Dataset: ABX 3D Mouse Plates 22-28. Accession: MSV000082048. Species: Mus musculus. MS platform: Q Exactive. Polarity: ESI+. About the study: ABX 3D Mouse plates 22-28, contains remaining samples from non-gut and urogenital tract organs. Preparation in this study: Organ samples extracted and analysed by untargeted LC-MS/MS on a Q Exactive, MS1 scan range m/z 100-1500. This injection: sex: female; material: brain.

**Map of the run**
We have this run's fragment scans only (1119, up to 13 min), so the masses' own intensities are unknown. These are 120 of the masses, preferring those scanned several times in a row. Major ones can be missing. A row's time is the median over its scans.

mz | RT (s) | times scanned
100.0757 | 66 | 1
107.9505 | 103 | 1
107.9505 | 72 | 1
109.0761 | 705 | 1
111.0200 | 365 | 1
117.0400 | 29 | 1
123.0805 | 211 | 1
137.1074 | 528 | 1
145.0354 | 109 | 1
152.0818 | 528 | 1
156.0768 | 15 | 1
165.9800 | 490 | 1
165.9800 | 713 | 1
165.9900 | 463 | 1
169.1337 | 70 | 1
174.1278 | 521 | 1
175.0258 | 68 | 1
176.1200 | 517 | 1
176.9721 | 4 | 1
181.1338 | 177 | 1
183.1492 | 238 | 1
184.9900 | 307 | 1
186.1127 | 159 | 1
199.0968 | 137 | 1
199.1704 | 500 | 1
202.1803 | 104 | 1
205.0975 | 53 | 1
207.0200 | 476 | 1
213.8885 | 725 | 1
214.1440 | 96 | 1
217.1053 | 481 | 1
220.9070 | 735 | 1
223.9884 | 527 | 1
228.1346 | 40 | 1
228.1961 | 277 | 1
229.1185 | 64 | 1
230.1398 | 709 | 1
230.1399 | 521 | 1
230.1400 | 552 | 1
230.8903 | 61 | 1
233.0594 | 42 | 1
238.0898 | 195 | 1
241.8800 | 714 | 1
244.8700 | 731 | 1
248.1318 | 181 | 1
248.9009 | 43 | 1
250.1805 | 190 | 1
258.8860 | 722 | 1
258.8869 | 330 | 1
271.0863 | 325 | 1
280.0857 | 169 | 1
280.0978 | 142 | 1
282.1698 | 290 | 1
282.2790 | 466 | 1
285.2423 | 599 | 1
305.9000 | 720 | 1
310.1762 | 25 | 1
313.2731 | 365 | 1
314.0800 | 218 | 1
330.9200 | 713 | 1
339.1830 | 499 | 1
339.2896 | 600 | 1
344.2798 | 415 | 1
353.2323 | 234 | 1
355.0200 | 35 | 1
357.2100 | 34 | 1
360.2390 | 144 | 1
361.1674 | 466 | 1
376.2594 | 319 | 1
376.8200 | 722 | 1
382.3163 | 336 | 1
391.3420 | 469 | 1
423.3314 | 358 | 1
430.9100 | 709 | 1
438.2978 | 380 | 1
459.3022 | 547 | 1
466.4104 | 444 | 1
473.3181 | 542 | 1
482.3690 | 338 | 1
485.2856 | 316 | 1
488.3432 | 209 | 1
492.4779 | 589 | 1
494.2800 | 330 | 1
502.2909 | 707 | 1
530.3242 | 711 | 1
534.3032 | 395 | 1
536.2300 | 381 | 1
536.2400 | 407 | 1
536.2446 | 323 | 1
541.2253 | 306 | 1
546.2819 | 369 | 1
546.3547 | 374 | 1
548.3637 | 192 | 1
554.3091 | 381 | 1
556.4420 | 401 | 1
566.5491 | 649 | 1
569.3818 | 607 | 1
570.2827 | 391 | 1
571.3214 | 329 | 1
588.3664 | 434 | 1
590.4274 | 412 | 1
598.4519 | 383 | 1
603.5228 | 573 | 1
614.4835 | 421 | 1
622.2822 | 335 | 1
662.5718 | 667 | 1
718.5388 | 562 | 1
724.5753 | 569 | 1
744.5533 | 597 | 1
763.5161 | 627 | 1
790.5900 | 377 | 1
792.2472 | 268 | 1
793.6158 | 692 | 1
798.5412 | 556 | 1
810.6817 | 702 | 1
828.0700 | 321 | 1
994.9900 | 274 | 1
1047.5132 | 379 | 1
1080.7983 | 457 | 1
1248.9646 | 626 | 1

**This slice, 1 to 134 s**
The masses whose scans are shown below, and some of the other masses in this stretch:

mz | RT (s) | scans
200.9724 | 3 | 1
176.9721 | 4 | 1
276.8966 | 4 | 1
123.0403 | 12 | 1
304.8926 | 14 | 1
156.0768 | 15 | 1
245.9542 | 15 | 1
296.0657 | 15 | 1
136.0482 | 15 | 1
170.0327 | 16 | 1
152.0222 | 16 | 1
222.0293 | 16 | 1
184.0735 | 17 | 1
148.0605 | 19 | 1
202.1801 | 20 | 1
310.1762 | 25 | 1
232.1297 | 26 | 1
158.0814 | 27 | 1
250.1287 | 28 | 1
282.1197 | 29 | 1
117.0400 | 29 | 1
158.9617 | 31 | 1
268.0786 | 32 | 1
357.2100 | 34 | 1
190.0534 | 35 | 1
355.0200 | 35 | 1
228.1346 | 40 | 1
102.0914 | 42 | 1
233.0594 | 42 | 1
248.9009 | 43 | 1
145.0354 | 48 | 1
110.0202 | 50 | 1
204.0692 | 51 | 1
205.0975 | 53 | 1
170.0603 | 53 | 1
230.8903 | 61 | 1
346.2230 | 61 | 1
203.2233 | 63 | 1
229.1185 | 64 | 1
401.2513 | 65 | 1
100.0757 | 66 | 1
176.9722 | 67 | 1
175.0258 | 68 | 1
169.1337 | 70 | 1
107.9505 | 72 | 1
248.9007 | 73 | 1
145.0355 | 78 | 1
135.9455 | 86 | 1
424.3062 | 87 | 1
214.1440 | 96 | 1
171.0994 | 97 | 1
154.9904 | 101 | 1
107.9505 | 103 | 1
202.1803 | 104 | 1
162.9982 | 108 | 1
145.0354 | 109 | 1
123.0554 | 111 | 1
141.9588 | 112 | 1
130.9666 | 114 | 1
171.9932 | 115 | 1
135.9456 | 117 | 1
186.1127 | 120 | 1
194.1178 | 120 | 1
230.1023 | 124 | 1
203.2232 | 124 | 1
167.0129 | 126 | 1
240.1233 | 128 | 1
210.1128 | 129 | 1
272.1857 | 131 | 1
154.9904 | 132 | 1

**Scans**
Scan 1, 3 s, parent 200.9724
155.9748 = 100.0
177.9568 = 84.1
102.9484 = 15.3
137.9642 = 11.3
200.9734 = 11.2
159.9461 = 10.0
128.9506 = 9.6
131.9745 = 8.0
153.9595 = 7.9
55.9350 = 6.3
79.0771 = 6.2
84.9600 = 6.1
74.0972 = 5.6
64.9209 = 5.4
Likely inorganic or metal-containing ion. Confidence 0.80.

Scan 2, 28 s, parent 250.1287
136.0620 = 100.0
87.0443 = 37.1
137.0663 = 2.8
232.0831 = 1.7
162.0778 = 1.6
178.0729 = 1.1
Tentative composition C10H20NO6+. Another ion of the same compound would help confirm this. Much of the strong signal is not assigned to this ion.

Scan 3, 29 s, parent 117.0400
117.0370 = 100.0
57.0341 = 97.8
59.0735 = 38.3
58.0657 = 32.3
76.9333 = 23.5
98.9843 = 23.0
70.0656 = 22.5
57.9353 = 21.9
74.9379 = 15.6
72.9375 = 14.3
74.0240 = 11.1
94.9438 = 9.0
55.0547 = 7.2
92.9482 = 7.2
Low-mass fragments fit 74.0240 C2H4NO2+.

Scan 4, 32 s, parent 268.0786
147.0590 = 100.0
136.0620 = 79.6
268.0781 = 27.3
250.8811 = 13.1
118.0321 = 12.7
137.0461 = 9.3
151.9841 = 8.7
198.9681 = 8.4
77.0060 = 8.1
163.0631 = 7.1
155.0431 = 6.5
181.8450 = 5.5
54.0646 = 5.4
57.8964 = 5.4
C8H18N3O3S2+; most likely C8H17N3O3S2 as [M+H]+. No structure assigned. Confidence 0.90. Likely class: Carboxylic acids and derivatives. A better scan would help confirm this.
Peak formulas, by exact mass: m/z 268.0781 C8H18N3O3S2+ (precursor) | m/z 151.9841 C3H6NO2S2+ | m/z 147.0590 C5H11N2OS+ | m/z 137.0461 C5H13S2+ | m/z 118.0321 C4H8NOS+ | m/z 77.0060 C2H5OS+
Candidates for C8H17N3O3S2 [M+H]+, with the chance of each: NCCC(=O)NCCSSCC(N)C(=O)O (in silico): 17% | none of these: 83%

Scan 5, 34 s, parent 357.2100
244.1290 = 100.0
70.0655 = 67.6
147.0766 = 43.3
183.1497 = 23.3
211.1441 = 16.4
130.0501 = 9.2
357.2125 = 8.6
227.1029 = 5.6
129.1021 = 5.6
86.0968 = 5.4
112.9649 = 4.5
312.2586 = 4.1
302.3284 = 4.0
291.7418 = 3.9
Low-mass fragments fit 147.0766 C5H11N2O3+, 130.0501 C5H8NO3+, 129.1021 C6H13N2O+, 86.0968 C5H12N+, 70.0655 C4H8N+.

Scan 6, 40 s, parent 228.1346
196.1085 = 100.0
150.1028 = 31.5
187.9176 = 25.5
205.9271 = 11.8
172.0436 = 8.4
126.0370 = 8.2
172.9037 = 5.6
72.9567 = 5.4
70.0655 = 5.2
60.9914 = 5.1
Tentative composition C10H18N3O3+. Another ion of the same compound would help confirm this. Confidence 0.78.
Peak formulas, by exact mass: m/z 196.1085 C9H14N3O2+ (loss of CH4O) | m/z 150.1028 C8H12N3+ (loss of C2H6O3) | m/z 70.0655 C4H8N+ | m/z 60.9914 CHO3+

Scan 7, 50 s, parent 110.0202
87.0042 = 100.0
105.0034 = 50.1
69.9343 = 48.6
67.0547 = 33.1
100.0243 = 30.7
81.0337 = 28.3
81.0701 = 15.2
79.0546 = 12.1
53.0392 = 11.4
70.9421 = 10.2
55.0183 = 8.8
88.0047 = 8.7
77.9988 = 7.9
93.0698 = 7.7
Low-mass fragments fit 55.0183 C3H3O+.

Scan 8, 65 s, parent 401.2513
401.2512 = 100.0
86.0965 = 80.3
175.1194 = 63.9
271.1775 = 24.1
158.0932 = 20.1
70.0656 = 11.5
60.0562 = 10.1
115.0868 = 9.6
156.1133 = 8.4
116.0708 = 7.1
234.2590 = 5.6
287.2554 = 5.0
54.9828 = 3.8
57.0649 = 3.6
Tentative composition C17H33N6O5+. Confidence 0.57.
Peak formulas, by exact mass: m/z 401.2512 C17H33N6O5+ (precursor) | m/z 287.2554 C13H31N6O+ | m/z 271.1775 C12H23N4O3+ | m/z 175.1194 C6H15N4O2+ | m/z 158.0932 C6H12N3O2+ | m/z 156.1133 C7H14N3O+ | m/z 116.0708 C5H10NO2+ | m/z 115.0868 C5H11N2O+ | m/z 86.0965 C5H12N+ | m/z 70.0656 C4H8N+

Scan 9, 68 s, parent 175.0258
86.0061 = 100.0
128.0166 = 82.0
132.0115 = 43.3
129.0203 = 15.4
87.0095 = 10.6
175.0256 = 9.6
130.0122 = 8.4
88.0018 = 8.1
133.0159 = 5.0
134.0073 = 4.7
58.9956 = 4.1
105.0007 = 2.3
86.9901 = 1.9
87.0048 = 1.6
C6H8NO3S+; most likely C6H7NO3S as [M+H]+. No structure assigned. The selected precursor is its M+1 isotope peak. Confidence 0.70.

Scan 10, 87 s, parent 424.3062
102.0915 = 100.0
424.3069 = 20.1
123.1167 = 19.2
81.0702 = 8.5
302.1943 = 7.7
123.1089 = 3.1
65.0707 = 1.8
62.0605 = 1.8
C24H42NO5+; most likely C24H41NO5 as [M+H]+. No structure assigned. Confidence 0.89.
Peak formulas, by exact mass: m/z 424.3069 C24H42NO5+ (precursor) | m/z 123.1167 C9H15+ | m/z 102.0915 C5H12NO+ | m/z 81.0702 C6H9+

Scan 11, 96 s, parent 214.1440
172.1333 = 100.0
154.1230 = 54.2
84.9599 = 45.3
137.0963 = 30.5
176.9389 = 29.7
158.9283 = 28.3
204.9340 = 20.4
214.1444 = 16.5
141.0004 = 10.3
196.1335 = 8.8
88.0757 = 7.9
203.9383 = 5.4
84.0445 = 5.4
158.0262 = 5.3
C11H20NO3+; most likely C11H19NO3 as [M+H]+. No structure assigned. Confidence 0.71.
Peak formulas, by exact mass: m/z 214.1444 C11H20NO3+ (precursor) | m/z 196.1335 C11H18NO2+ (loss of H2O) | m/z 172.1333 C9H18NO2+ (loss of C2H2O) | m/z 154.1230 C9H16NO+ (loss of C2H4O2) | m/z 137.0963 C9H13O+ (loss of C2H7NO2) | m/z 88.0757 C4H10NO+ | m/z 84.0445 C4H6NO+

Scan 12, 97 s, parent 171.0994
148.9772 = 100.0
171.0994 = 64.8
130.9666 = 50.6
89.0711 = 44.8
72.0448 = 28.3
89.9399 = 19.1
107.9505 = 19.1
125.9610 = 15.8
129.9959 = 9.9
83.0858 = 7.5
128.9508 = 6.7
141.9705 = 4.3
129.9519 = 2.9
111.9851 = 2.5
No annotation.

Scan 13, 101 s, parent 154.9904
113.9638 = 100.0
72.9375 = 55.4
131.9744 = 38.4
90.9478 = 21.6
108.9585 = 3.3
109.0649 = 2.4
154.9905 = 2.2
Likely inorganic or metal-containing ion. Confidence 0.80.

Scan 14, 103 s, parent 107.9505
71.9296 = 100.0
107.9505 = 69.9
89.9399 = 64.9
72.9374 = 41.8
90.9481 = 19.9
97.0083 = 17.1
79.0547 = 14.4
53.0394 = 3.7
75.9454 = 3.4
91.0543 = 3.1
Likely inorganic or metal-containing ion. Confidence 0.80.

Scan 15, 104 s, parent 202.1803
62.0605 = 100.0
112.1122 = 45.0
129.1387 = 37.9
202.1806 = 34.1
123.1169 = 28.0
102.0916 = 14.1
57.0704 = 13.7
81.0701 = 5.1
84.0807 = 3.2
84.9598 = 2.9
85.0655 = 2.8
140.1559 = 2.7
[M+H]+ of C11H23NO2, probably 4-Hydroxy-1-(2-hydroxyethyl)-2,2,6,6-tetramethylpiperidine, CC1(C)CC(O)CC(C)(C)N1CCO. Confidence 0.81.
Peak formulas, by exact mass: m/z 202.1806 C11H24NO2+ (precursor) | m/z 123.1169 C9H15+ | m/z 112.1122 C7H14N+ (loss of C4H10O2) | m/z 102.0916 C5H12NO+ | m/z 81.0701 C6H9+ | m/z 62.0605 C2H8NO+ | m/z 57.0704 C4H9+
Candidates for C11H23NO2 [M+H]+, with the chance of each: 4-Hydroxy-1-(2-hydroxyethyl)-2,2,6,6-tetramethylpiperidine, CC1(C)CC(O)CC(C)(C)N1CCO: 81% | none of these: 19%

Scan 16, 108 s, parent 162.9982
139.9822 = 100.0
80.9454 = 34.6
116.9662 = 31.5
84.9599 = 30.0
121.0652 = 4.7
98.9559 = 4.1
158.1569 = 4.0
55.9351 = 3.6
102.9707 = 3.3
Likely inorganic or metal-containing ion. Confidence 0.80.

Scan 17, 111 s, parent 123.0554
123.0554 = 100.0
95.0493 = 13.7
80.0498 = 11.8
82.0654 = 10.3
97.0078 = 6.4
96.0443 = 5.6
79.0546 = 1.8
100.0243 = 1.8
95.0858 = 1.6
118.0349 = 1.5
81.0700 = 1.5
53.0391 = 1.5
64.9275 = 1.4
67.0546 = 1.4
[M+H]+ of C6H6N2O, probably Nicotinamide, NC(=O)c1cccnc1.

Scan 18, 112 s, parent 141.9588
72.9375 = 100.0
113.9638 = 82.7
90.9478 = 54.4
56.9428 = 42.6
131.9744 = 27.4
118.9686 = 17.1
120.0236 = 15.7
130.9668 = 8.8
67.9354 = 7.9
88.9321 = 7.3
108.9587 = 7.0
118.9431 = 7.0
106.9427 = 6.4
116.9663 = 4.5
Likely inorganic or metal-containing ion. Confidence 0.80.

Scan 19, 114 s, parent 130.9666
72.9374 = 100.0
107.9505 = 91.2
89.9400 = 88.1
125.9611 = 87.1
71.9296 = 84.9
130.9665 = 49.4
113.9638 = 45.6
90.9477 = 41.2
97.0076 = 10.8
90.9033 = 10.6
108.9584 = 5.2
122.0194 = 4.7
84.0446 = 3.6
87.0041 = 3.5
Likely inorganic or metal-containing ion. Confidence 0.80.

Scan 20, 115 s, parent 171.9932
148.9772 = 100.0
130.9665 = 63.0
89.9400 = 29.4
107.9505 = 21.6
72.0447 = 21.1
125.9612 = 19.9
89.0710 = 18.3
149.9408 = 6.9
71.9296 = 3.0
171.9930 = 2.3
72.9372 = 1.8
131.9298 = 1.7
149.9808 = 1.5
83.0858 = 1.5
Likely inorganic or metal-containing ion. Confidence 0.80.

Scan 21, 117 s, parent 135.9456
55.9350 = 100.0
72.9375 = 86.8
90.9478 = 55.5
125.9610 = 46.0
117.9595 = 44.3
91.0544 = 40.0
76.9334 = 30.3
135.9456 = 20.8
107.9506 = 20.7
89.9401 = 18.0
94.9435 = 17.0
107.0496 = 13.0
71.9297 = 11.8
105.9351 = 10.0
Likely inorganic or metal-containing ion. Confidence 0.80.

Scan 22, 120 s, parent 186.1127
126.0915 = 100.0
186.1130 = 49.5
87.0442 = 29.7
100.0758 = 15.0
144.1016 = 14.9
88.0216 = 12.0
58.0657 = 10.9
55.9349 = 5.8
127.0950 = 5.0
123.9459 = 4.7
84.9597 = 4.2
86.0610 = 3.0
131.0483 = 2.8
Tentative composition C9H16NO3+. Confidence 0.59.
Peak formulas, by exact mass: m/z 186.1130 C9H16NO3+ (precursor) | m/z 144.1016 C7H14NO2+ (loss of C2H2O) | m/z 126.0915 C7H12NO+ (loss of C2H4O2) | m/z 100.0758 C5H10NO+ (loss of C4H6O2) | m/z 87.0442 C4H7O2+ (loss of C5H9NO) | m/z 58.0657 C3H8N+

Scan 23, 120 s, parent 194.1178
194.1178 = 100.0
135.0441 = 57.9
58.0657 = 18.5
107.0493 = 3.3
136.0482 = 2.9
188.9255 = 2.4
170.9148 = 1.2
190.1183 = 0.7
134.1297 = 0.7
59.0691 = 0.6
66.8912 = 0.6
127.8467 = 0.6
Tentatively (4-carboxyphenyl)methyl-trimethylazanium, C[N+](C)(C)Cc1ccc(C(=O)O)cc1 (C11H16NO2, [M]+). Confidence 0.57.
Peak formulas, by exact mass: m/z 194.1178 C11H16NO2+ (precursor) | m/z 135.0441 C8H7O2+ (loss of C3H9N) | m/z 107.0493 C7H7O+ (loss of C4H9NO) | m/z 58.0657 C3H8N+
Candidates for C11H16NO2 [M]+, with the chance of each: (4-carboxyphenyl)methyl-trimethylazanium, C[N+](C)(C)Cc1ccc(C(=O)O)cc1: 57% | (3-carboxyphenyl)methyl-trimethylazanium, C[N+](C)(C)Cc1cccc(C(=O)O)c1: 6% | none of these: 37%

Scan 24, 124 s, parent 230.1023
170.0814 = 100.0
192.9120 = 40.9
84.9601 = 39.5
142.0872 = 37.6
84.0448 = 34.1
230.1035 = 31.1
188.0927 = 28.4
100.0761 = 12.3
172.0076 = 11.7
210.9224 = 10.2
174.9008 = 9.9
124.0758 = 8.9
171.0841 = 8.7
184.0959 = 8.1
Precursor loses C2H2O to 188.0927, C2H4O2 to 170.0814, C6H10O4 to 84.0448. Low-mass fragments fit 170.0814 C8H12NO3+, 124.0758 C7H10NO+, 100.0761 C5H10NO+, 84.0448 C4H6NO+.

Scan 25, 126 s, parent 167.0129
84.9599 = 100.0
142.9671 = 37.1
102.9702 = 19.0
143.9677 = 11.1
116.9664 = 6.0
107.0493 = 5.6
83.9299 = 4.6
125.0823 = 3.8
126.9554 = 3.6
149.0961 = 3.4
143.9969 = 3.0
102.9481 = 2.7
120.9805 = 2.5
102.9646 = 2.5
Likely inorganic or metal-containing ion. A better scan would help confirm this. Confidence 0.78.

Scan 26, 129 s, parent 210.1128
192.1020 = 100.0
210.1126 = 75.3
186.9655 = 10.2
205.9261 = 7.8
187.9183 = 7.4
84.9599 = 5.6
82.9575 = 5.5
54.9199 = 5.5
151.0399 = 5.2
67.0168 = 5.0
C11H16NO3+; most likely C11H15NO3 as [M+H]+. No structure assigned. Confidence 0.82.
Peak formulas, by exact mass: m/z 210.1126 C11H16NO3+ (precursor) | m/z 192.1020 C11H14NO2+ (loss of H2O) | m/z 151.0399 C8H7O3+ (loss of C3H9N)

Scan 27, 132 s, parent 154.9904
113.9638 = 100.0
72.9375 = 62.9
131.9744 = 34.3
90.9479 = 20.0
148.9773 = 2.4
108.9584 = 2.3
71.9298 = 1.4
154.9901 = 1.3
Likely inorganic or metal-containing ion. Confidence 0.80.

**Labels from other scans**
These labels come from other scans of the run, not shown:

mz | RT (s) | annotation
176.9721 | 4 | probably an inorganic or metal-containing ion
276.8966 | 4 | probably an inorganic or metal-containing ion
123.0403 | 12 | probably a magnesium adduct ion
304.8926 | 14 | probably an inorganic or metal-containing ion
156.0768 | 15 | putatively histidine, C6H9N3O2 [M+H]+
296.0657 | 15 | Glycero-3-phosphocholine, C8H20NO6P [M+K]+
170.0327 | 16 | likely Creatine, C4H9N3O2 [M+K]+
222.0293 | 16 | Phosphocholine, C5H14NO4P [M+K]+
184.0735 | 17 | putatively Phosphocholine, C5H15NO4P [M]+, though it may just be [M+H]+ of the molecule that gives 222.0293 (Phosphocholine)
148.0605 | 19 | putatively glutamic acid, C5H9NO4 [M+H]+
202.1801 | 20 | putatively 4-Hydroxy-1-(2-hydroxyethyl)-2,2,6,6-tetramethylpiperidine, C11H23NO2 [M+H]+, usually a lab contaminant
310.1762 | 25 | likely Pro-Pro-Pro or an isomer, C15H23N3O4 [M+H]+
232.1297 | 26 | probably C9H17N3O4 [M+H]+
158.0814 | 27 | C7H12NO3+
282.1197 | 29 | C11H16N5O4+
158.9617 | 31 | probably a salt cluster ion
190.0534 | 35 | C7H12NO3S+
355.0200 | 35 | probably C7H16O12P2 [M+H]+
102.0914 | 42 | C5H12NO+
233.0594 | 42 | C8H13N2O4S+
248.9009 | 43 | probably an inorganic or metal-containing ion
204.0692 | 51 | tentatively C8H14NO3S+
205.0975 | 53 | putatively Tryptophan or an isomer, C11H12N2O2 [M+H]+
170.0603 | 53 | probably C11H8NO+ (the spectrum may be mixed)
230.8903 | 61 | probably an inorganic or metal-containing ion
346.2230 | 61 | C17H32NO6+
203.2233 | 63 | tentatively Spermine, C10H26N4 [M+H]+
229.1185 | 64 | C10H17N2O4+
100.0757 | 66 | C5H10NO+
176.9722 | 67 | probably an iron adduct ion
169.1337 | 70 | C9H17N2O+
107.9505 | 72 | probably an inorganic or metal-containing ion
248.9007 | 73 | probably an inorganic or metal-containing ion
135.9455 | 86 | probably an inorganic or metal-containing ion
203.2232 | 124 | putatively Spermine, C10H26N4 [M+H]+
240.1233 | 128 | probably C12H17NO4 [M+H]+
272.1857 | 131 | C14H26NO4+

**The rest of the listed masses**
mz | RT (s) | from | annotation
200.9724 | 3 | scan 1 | probably an inorganic or metal-containing ion
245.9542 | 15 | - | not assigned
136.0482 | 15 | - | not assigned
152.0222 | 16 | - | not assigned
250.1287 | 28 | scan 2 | tentatively C10H20NO6+ (the spectrum may be mixed)
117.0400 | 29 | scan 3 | not assigned
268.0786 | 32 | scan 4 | probably C8H17N3O3S2 [M+H]+
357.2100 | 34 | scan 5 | not assigned
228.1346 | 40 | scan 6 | tentatively C10H18N3O3+
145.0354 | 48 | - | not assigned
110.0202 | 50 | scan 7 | not assigned
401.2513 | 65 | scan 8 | tentatively C17H33N6O5+
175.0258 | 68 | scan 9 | perhaps an isotope peak of C6H8NO3S+
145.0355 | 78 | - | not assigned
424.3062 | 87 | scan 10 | probably C24H41NO5 [M+H]+
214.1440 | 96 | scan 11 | probably C11H19NO3 [M+H]+
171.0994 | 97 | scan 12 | not assigned
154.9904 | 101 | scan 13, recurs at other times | probably an inorganic or metal-containing ion (perhaps background, or a peak's tail)
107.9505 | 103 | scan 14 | probably an inorganic or metal-containing ion
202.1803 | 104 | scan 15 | likely 4-Hydroxy-1-(2-hydroxyethyl)-2,2,6,6-tetramethylpiperidine, C11H23NO2 [M+H]+, usually a lab contaminant
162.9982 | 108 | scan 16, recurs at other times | probably an inorganic or metal-containing ion (perhaps background, or a peak's tail)
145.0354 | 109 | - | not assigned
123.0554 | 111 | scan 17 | likely Nicotinamide, C6H6N2O [M+H]+
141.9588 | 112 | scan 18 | probably an inorganic or metal-containing ion
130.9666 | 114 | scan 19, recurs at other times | probably an inorganic or metal-containing ion (perhaps background, or a peak's tail)
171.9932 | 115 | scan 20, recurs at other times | probably an inorganic or metal-containing ion (perhaps background, or a peak's tail)
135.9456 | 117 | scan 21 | probably an inorganic or metal-containing ion
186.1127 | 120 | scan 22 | tentatively C9H16NO3+
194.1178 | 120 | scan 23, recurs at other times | tentatively (4-carboxyphenyl)methyl-trimethylazanium, C11H16NO2 [M]+, usually a lab contaminant (perhaps background, or a peak's tail)
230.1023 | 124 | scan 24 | not assigned
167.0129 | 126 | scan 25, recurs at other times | probably an inorganic or metal-containing ion (perhaps background, or a peak's tail)
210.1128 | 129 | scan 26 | probably C11H15NO3 [M+H]+
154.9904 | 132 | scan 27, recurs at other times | probably an inorganic or metal-containing ion (perhaps background, or a peak's tail)